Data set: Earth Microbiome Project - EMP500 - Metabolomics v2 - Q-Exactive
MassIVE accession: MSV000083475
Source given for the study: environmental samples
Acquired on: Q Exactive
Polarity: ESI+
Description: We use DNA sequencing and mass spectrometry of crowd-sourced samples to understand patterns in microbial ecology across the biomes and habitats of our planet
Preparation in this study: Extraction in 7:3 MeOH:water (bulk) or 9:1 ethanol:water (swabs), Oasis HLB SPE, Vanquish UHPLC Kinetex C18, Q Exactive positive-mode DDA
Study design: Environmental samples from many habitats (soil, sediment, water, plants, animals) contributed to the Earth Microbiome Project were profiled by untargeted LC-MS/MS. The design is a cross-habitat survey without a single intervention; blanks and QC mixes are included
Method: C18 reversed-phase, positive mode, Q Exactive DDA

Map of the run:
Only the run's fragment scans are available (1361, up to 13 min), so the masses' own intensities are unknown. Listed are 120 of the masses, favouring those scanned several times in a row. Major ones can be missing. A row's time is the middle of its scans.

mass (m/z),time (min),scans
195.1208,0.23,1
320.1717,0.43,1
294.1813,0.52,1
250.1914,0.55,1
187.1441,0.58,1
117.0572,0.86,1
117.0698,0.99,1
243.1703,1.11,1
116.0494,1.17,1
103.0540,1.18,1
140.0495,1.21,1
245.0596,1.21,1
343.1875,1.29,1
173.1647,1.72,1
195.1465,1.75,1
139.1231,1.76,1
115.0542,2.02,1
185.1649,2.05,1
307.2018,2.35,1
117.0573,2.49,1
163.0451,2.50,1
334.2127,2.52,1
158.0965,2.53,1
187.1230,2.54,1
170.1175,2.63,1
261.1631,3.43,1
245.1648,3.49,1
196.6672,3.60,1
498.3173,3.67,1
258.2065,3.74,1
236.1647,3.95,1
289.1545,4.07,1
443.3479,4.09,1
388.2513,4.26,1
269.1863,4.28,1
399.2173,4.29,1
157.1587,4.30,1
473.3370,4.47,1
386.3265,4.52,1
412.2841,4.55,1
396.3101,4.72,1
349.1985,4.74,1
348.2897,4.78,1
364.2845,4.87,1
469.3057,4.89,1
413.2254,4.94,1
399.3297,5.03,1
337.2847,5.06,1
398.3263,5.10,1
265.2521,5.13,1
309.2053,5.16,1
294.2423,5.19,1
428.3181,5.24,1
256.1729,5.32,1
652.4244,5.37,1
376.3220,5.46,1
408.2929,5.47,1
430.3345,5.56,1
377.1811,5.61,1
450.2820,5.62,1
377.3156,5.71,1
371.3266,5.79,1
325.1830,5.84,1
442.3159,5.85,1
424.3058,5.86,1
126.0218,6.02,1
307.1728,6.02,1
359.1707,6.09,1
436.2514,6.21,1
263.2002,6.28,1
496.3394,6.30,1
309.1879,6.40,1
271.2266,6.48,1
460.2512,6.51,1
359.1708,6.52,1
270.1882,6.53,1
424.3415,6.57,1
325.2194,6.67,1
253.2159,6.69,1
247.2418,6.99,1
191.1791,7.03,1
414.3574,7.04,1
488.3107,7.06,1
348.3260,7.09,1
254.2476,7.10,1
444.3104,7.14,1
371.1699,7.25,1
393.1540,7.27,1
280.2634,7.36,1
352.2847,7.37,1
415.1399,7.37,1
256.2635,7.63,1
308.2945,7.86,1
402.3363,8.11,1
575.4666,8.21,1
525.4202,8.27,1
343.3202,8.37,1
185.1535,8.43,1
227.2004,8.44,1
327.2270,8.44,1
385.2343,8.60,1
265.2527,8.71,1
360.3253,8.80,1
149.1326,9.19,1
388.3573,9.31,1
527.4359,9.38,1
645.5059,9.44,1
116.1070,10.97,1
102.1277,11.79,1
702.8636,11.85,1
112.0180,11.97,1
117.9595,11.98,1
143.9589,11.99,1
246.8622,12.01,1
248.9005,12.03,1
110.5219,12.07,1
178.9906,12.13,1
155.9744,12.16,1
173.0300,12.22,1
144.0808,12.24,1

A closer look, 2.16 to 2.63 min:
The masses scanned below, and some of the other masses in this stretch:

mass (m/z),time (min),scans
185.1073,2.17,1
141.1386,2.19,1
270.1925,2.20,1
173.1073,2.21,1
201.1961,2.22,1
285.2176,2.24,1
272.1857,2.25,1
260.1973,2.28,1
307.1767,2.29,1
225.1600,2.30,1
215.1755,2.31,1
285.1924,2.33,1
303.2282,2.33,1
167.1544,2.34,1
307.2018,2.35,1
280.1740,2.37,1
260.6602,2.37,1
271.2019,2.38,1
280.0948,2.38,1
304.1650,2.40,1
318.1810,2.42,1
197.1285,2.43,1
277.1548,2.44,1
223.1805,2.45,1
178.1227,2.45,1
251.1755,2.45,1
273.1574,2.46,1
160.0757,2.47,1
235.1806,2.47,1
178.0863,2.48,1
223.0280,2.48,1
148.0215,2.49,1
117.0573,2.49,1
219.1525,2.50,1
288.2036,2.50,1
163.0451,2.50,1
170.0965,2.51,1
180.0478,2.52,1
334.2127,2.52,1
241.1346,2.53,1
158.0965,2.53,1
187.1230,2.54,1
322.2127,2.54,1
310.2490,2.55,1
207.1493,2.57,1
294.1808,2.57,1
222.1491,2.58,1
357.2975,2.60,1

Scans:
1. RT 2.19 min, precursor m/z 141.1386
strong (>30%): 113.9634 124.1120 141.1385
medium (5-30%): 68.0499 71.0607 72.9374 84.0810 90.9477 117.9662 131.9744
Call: Ion formula C8H17N2+; adduct and structure open.

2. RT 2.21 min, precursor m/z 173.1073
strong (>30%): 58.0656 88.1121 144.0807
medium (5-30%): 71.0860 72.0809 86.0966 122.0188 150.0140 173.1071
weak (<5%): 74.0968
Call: Ion formula C11H13N2+; adduct and structure open. (p = 0.93).
Peak assignments:
  173.1071 C11H13N2+ (precursor)
  144.0807 C10H10N+
  58.0656 C3H8N+

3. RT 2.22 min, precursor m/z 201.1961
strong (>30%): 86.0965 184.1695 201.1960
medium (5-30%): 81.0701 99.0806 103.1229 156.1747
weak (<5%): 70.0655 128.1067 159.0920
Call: Level 2: C11H24N2O | [M+H]+ | CCCCCC(=O)NCCCCCN Isomers are not excluded.
Peak assignments:
  201.1960 C11H25N2O+ (precursor)
  184.1695 C11H22NO+
  128.1067 C7H14NO+ (*CNC(=O)CCCCC)
  103.1229 C5H15N2+ (*NCCCCCN)
  99.0806 C6H11O+ (*C(=O)CCCCC)
  86.0965 C5H12N+ (*CCCCCN)
  81.0701 C6H9+

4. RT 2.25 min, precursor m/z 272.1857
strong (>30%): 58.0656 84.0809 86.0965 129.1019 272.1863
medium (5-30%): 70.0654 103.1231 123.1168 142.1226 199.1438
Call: Likely formula C14H25NO4 ([M+H]+, ion C14H26NO4+). (p = 0.93).
Peak assignments:
  272.1863 C14H26NO4+ (precursor)
  142.1226 C8H16NO+
  123.1168 C9H15+
  86.0965 C5H12N+
  84.0809 C5H10N+
  70.0654 C4H8N+
  58.0656 C3H8N+
Ranked candidates for C14H25NO4 [M+H]+:
  CC1(C)CC(OC(=O)CCCC(=O)O)CC(C)(C)N1: 0.38
  COC(=O)CCC(=O)OC1CC(C)(C)NC(C)(C)C1: 0.12
  CC(CC(=O)OC1CC(C)(C)NC(C)(C)C1)C(=O)O: 0.05
  not listed: 0.45

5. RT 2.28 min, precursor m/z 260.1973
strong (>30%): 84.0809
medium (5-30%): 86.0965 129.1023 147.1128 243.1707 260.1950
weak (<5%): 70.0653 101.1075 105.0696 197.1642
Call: Level 2: H-Lys-Leu-OH | C12H25N3O3 | [M+H]+ | N(C(=O)C(N)CCCCN)C(CC(C)C)C(=O)O No standard was run, so an isomer is possible. Compound class: Organic acids and derivatives > Carboxylic acids and derivatives.
Peak assignments:
  260.1950 C12H26N3O3+ (precursor)
  243.1707 C12H23N2O3+
  197.1642 C11H21N2O+
  147.1128 C6H15N2O2+
  129.1023 C6H13N2O+
  101.1075 C5H13N2+
  86.0965 C5H12N+
  84.0809 C5H10N+

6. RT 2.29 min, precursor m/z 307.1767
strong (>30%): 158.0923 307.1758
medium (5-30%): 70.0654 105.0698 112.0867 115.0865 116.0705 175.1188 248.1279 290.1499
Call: Likely formula C15H22N4O3 ([M+H]+, ion C15H23N4O3+). (p = 0.98). Class: Carboxylic acids and derivatives.
Peak assignments:
  307.1758 C15H23N4O3+ (precursor)
  290.1499 C15H20N3O3+
  248.1279 C14H18NO3+
  175.1188 C6H15N4O2+
  158.0923 C6H12N3O2+
  116.0705 C5H10NO2+
  115.0865 C5H11N2O+
  112.0867 C5H10N3+
  105.0698 C8H9+
  70.0654 C4H8N+

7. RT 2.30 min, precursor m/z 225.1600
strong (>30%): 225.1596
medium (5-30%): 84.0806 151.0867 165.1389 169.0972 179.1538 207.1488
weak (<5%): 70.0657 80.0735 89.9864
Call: Likely formula C12H20N2O2 ([M+H]+, ion C12H21N2O2+). (p = 0.91).
Peak assignments:
  225.1596 C12H21N2O2+ (precursor)
  207.1488 C12H19N2O+
  179.1538 C11H19N2+
  169.0972 C8H13N2O2+
  165.1389 C10H17N2+
  151.0867 C8H11N2O+
  84.0806 C5H10N+
  70.0657 C4H8N+

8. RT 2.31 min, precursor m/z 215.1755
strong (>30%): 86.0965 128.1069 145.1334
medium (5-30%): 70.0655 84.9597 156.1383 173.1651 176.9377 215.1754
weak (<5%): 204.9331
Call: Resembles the [M+H]+ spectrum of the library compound (CCC(=O)NCCCCCNC(C)=O, m/z 201.1598); the precursor differs by +CH2. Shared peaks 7, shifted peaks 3. So [M+H]+ of C11H22N2O2. Most simply one more CH2 (methylated form or homolog), position undetermined. Treat the relationship as a lead only.
Peak assignments:
  215.1754 C11H23N2O2+ (precursor)
  173.1651 C9H21N2O+
  156.1383 C9H18NO+
  145.1334 C7H17N2O+
  128.1069 C7H14NO+
  86.0965 C5H12N+
  70.0655 C4H8N+

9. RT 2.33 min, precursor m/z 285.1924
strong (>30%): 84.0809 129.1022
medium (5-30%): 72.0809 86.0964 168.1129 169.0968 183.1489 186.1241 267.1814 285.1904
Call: Likely formula C13H24N4O3 ([M+H]+, ion C13H25N4O3+). (p = 0.77).
Peak assignments:
  285.1904 C13H25N4O3+ (precursor)
  267.1814 C13H23N4O2+
  186.1241 C8H16N3O2+
  183.1489 C10H19N2O+
  169.0968 C8H13N2O2+
  168.1129 C8H14N3O+
  129.1022 C6H13N2O+
  86.0964 C5H12N+
  84.0809 C5H10N+
  72.0809 C4H10N+

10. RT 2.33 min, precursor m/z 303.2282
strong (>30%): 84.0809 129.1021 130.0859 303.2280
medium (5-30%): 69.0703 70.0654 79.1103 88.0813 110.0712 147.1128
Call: Tentative composition C15H31N2O4+. (p = 0.61).
Peak assignments:
  303.2280 C15H31N2O4+ (precursor)
  147.1128 C6H15N2O2+
  130.0859 C6H12NO2+
  129.1021 C6H13N2O+
  84.0809 C5H10N+
  70.0654 C4H8N+
  69.0703 C5H9+

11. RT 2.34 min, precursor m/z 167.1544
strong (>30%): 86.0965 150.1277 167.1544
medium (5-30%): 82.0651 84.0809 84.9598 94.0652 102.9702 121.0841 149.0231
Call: Ion formula C10H19N2+; adduct and structure open. (p = 1.00).
Peak assignments:
  167.1544 C10H19N2+ (precursor)
  150.1277 C10H16N+
  94.0652 C6H8N+
  86.0965 C5H12N+
  84.0809 C5H10N+
  82.0651 C5H8N+

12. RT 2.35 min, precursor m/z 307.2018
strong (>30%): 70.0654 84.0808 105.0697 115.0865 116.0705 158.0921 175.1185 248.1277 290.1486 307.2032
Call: Tentative composition C17H27N2O3+. Another ion of the same compound would help confirm this. (p = 0.65).
Peak assignments:
  307.2032 C17H27N2O3+ (precursor)
  248.1277 C14H18NO3+
  116.0705 C5H10NO2+
  115.0865 C5H11N2O+
  105.0697 C8H9+
  84.0808 C5H10N+
  70.0654 C4H8N+

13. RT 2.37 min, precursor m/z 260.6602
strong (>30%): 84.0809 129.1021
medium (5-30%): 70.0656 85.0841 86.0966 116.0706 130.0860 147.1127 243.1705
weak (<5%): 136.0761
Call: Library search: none. No confident formula.

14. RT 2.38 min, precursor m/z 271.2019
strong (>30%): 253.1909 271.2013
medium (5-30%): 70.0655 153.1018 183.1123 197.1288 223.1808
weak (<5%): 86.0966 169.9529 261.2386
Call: Likely formula C14H26N2O3 ([M+H]+, ion C14H27N2O3+). (p = 0.74).
Peak assignments:
  271.2013 C14H27N2O3+ (precursor)
  253.1909 C14H25N2O2+
  223.1808 C13H23N2O+
  197.1288 C10H17N2O2+
  183.1123 C9H15N2O2+
  153.1018 C8H13N2O+
  70.0655 C4H8N+

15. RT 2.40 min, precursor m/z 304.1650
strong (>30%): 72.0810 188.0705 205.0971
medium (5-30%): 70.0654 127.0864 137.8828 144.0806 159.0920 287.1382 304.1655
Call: Tentative: Val-trp (C16H21N3O3, [M+H]+), CC(C)C(N)C(=O)NC(Cc1c[nH]c2ccccc12)C(=O)O, or a close isomer.
Peak assignments:
  304.1655 C16H22N3O3+ (precursor)
  287.1382 C16H19N2O3+
  205.0971 C11H13N2O2+
  188.0705 C11H10NO2+
  159.0920 C10H11N2+
  144.0806 C10H10N+
  127.0864 C6H11N2O+
  72.0810 C4H10N+
  70.0654 C4H8N+

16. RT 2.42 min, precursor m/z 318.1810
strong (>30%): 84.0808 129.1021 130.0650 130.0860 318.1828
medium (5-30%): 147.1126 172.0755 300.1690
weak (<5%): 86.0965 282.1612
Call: Likely formula C17H23N3O3 ([M+H]+, ion C17H24N3O3+). (p = 0.96).
Peak assignments:
  318.1828 C17H24N3O3+ (precursor)
  172.0755 C11H10NO+
  147.1126 C6H15N2O2+
  130.0860 C6H12NO2+
  130.0650 C9H8N+
  129.1021 C6H13N2O+
  86.0965 C5H12N+
  84.0808 C5H10N+
Ranked candidates for C17H23N3O3 [M+H]+:
  6-amino-2-[3-(1H-indol-3-yl)propanoylamino]hexanoic acid, NCCCCC(NC(=O)CCc1c[nH]c2ccccc12)C(=O)O (in silico): 0.22
  not listed: 0.78

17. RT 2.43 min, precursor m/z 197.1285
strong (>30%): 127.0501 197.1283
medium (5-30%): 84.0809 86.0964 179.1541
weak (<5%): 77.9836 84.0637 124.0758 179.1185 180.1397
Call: Likely formula C10H16N2O2 ([M+H]+, ion C10H17N2O2+). (p = 0.92).
Peak assignments:
  197.1283 C10H17N2O2+ (precursor)
  179.1185 C10H15N2O+
  127.0501 C5H7N2O2+
  124.0758 C7H10NO+
  86.0964 C5H12N+
  84.0809 C5H10N+

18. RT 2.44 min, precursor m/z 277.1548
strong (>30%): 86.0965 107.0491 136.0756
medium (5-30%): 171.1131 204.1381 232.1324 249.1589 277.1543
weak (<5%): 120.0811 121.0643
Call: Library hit: Cyclo(Tyr-Leu); C15H20N2O3; [M+H]+; CC(C)CC1NC(=O)C(Cc2ccc(O)cc2)NC1=O. Isomers are not excluded. Belongs to Carboxylic acids and derivatives.
Peak assignments:
  277.1543 C15H21N2O3+ (precursor)
  249.1589 C14H21N2O2+
  232.1324 C14H18NO2+
  171.1131 C8H15N2O2+
  136.0756 C8H10NO+
  107.0491 C7H7O+
  86.0965 C5H12N+

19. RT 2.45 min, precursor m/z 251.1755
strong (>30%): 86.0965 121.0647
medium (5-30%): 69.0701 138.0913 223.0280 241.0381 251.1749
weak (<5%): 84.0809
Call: Likely formula C14H22N2O2 ([M+H]+, ion C14H23N2O2+). (p = 0.99). Class: Carboxylic acids and derivatives.
Peak assignments:
  251.1749 C14H23N2O2+ (precursor)
  138.0913 C8H12NO+
  121.0647 C8H9O+
  86.0965 C5H12N+
  69.0701 C5H9+

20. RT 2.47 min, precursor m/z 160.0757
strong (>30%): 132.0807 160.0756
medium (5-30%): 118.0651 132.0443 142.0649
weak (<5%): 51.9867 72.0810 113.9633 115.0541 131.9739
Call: Ion formula C10H10NO+; adduct and structure open. (p = 1.00).
Peak assignments:
  160.0756 C10H10NO+ (precursor)
  142.0649 C10H8N+
  132.0807 C9H10N+
  132.0443 C8H6NO+
  118.0651 C8H8N+
  115.0541 C9H7+

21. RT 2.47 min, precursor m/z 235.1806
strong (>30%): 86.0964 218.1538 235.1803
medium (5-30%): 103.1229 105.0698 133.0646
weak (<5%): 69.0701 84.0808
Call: Likely formula C14H22N2O ([M+H]+, ion C14H23N2O+). (p = 0.97).
Peak assignments:
  235.1803 C14H23N2O+ (precursor)
  218.1538 C14H20NO+
  133.0646 C9H9O+
  105.0698 C8H9+
  103.1229 C5H15N2+
  86.0964 C5H12N+
Ranked candidates for C14H22N2O [M+H]+:
  N-(5-aminopentyl)-3-phenylpropanamide, NCCCCCNC(=O)CCc1ccccc1 (in silico): 0.13
  N-(5-aminopentyl)-2-(4-methylphenyl)acetamide, Cc1ccc(CC(=O)NCCCCCN)cc1: 0.04
  not listed: 0.83

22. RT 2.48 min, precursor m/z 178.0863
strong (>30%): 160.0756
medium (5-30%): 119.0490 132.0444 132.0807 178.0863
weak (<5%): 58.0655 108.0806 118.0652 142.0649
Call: Likely formula C10H11NO2 ([M+H]+, ion C10H12NO2+). (p = 0.89).
Peak assignments:
  178.0863 C10H12NO2+ (precursor)
  160.0756 C10H10NO+
  132.0807 C9H10N+
  132.0444 C8H6NO+
  119.0490 C8H7O+
Ranked candidates for C10H11NO2 [M+H]+:
  3-(2-hydroxyethyl)-1,3-dihydroindol-2-one, O=C1Nc2ccccc2C1CCO: 0.06
  3-hydroxy-1,3,4,5-tetrahydro-1-benzazepin-2-one, O=C1Nc2ccccc2CCC1O: 0.06
  3a-Hydroxyfuroindoline, OC12CCOC1Nc1ccccc12: 0.04
  CC1c2ccccc2NC(=O)C1O (in silico): 0.03
  not listed: 0.81

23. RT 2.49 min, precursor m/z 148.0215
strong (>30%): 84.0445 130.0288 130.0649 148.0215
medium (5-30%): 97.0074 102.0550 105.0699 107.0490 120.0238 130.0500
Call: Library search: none. No confident formula.

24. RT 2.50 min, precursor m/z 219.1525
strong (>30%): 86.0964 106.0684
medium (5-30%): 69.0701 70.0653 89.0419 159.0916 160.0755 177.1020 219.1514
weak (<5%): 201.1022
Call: Likely formula C10H22N2OS ([M+H]+, ion C10H23N2OS+). (p = 0.77). Class: Carboxylic acids and derivatives.
Peak assignments:
  219.1514 C10H23N2OS+ (precursor)
  106.0684 C4H12NS+
  89.0419 C4H9S+
  86.0964 C5H12N+
  70.0653 C4H8N+
  69.0701 C5H9+

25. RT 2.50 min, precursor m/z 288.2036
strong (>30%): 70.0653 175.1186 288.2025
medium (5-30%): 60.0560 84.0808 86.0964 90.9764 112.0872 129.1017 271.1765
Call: Likely formula C12H25N5O3 ([M+H]+, ion C12H26N5O3+). (p = 0.97). Class: Carboxylic acids and derivatives.
Peak assignments:
  288.2025 C12H26N5O3+ (precursor)
  271.1765 C12H23N4O3+
  175.1186 C6H15N4O2+
  129.1017 C6H13N2O+
  112.0872 C5H10N3+
  86.0964 C5H12N+
  84.0808 C5H10N+
  70.0653 C4H8N+
Ranked candidates for C12H25N5O3 [M+H]+:
  Arginylleucine, CC(C)CC(NC(=O)C(N)CCCNC(=N)N)C(=O)O: 0.23
  CCC(C)C(NC(=O)C(N)CCCN=C(N)N)C(=O)O: 0.03
  not listed: 0.74

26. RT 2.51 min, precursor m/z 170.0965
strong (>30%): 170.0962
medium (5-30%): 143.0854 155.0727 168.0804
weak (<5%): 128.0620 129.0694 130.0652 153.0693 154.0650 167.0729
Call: Ion formula C12H12N+; adduct and structure open. (p = 1.00).
Peak assignments:
  170.0962 C12H12N+ (precursor)
  155.0727 C11H9N+•
  154.0650 C11H8N+
  153.0693 C12H9+
  143.0854 C11H11+
  130.0652 C9H8N+
  129.0694 C10H9+
  128.0620 C10H8+•

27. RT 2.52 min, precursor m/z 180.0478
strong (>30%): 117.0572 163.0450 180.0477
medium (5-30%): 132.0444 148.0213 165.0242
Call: Likely formula C9H9NOS ([M+H]+, ion C9H10NOS+). (p = 0.99). Class: Indoles and derivatives.
Peak assignments:
  180.0477 C9H10NOS+ (precursor)
  165.0242 C8H7NOS+•
  163.0450 C9H9NS+•
  148.0213 C8H6NS+
  132.0444 C8H6NO+
  117.0572 C8H7N+•
Ranked candidates for C9H9NOS [M+H]+:
  3-methylsulfinyl-1H-indole, CS(=O)c1c[nH]c2ccccc12: 0.20
  not listed: 0.80

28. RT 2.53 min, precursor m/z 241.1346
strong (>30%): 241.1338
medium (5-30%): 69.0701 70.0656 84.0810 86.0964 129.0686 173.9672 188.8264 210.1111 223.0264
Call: Comes out with scan 24, and the two masses fit one molecule, C10H22N2OS, as [M+H]+ there and [M+Na]+ here. That would make the ion C10H22N2NaOS+.

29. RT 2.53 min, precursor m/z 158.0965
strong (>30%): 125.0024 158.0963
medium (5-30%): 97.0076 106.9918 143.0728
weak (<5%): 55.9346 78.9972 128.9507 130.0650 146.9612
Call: Ion formula C11H12N+; adduct and structure open. May be an in-source fragment.

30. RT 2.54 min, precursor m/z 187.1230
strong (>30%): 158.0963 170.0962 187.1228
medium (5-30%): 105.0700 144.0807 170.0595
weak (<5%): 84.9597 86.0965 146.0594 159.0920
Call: Likely formula C12H14N2 ([M+H]+, ion C12H15N2+). (p = 0.96).
Peak assignments:
  187.1228 C12H15N2+ (precursor)
  170.0962 C12H12N+
  159.0920 C10H11N2+
  158.0963 C11H12N+
  144.0807 C10H10N+
  105.0700 C8H9+

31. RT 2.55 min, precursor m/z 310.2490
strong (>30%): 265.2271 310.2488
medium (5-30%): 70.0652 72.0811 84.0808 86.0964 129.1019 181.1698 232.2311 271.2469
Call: Likely formula C17H31N3O2 ([M+H]+, ion C17H32N3O2+). (p = 0.72).
Peak assignments:
  310.2488 C17H32N3O2+ (precursor)
  265.2271 C16H29N2O+
  181.1698 C11H21N2+
  129.1019 C6H13N2O+
  86.0964 C5H12N+
  84.0808 C5H10N+
  72.0811 C4H10N+
  70.0652 C4H8N+

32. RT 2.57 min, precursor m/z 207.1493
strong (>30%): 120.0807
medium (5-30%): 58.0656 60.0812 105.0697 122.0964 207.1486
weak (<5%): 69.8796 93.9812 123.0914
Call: Likely formula C12H18N2O ([M+H]+, ion C12H19N2O+). (p = 0.85).
Peak assignments:
  207.1486 C12H19N2O+ (precursor)
  122.0964 C8H12N+
  120.0807 C8H10N+
  105.0697 C8H9+
  60.0812 C3H10N+
  58.0656 C3H8N+

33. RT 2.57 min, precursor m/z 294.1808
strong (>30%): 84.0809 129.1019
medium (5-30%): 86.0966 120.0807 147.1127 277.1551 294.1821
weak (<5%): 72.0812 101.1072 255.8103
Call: Ion formula C15H24N3O3+; adduct and structure open. (p = 1.00). Class: Carboxylic acids and derivatives.
Peak assignments:
  294.1821 C15H24N3O3+ (precursor)
  277.1551 C15H21N2O3+
  147.1127 C6H15N2O2+
  129.1019 C6H13N2O+
  120.0807 C8H10N+
  101.1072 C5H13N2+
  86.0966 C5H12N+
  84.0809 C5H10N+

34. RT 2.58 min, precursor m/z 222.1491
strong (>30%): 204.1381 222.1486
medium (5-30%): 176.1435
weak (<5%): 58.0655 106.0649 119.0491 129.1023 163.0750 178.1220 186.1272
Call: Ion formula C13H20NO2+; adduct and structure open. (p = 0.99).
Peak assignments:
  222.1486 C13H20NO2+ (precursor)
  204.1381 C13H18NO+
  176.1435 C12H18N+

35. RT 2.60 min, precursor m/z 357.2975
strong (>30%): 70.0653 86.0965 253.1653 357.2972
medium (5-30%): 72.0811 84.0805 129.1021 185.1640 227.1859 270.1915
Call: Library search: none. No confident formula. Low-mass fragments fit 129.1021 C6H13N2O+, 86.0965 C5H12N+, 84.0805 C5H10N+, 72.0811 C4H10N+, 70.0653 C4H8N+. Often a marker: 86.0965 (leucine or isoleucine immonium), 84.0805 (lysine or pipecolate immonium), 70.0653 (proline immonium); isomers are possible.

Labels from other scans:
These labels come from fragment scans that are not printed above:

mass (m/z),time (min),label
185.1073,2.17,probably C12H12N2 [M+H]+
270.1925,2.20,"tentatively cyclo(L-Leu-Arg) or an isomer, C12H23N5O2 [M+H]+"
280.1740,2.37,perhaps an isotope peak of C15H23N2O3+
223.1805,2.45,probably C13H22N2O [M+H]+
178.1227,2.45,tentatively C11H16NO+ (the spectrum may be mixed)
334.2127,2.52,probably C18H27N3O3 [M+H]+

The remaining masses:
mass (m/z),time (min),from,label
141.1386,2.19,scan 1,probably C8H17N2+
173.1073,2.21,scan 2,C11H13N2+
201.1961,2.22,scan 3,"putatively CCCCCC(=O)NCCCCCN, C11H24N2O [M+H]+"
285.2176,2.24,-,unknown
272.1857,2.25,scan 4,probably C14H25NO4 [M+H]+
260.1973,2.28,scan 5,"putatively H-Lys-Leu-OH or an isomer, C12H25N3O3 [M+H]+"
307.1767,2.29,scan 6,probably C15H22N4O3 [M+H]+
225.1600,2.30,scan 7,probably C12H20N2O2 [M+H]+
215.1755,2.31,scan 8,probably C11H22N2O2 [M+H]+
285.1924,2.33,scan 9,probably C13H24N4O3 [M+H]+
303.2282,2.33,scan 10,tentatively C15H31N2O4+
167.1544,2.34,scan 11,C10H19N2+
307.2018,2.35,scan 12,tentatively C17H27N2O3+
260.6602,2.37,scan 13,unknown
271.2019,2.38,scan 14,probably C14H26N2O3 [M+H]+
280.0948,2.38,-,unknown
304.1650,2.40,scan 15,"tentatively Val-trp or an isomer, C16H21N3O3 [M+H]+"
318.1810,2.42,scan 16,probably C17H23N3O3 [M+H]+
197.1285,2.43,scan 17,probably C10H16N2O2 [M+H]+
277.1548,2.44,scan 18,"putatively Cyclo(Tyr-Leu) or an isomer, C15H20N2O3 [M+H]+"
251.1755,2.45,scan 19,probably C14H22N2O2 [M+H]+
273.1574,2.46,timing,probably [M+Na]+ of the molecule that gives 251.1755 (C14H22N2O2)
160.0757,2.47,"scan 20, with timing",probably [M+H-H2O]+ of the molecule that gives 178.0863 (C10H11NO2)
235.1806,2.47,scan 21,probably C14H22N2O [M+H]+
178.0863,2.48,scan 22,probably C10H11NO2 [M+H]+
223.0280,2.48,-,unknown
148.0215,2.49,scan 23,unknown
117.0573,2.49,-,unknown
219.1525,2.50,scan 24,probably C10H22N2OS [M+H]+
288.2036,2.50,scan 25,probably C12H25N5O3 [M+H]+
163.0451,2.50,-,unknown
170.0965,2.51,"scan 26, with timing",probably [M+H-NH3]+ of the molecule that gives 187.1230 (C12H14N2)
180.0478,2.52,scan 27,probably C9H9NOS [M+H]+
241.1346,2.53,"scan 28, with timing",probably [M+Na]+ of the molecule that gives 219.1525 (C10H22N2OS)
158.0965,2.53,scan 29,probably C11H12N+
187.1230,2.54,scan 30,probably C12H14N2 [M+H]+
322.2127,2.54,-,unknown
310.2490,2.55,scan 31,probably C17H31N3O2 [M+H]+
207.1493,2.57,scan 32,probably C12H18N2O [M+H]+
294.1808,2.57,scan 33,C15H24N3O3+
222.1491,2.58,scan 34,C13H20NO2+
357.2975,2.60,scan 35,unknown

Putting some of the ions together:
- At 2.45 min, 2 masses probably come from one molecule, C14H22N2O2: 251.1755 [M+H]+ and 273.1574 [M+Na]+.
- At 2.48 min, 2 masses probably come from one molecule, C10H11NO2: 178.0863 [M+H]+ and 160.0757 [M+H-H2O]+.
- At 2.50 min, 2 masses probably come from one molecule, C10H22N2OS: 219.1525 [M+H]+ and 241.1346 [M+Na]+.
- At 2.54 min, 2 masses probably come from one molecule, C12H14N2: 187.1230 [M+H]+ and 170.0965 [M+H-NH3]+.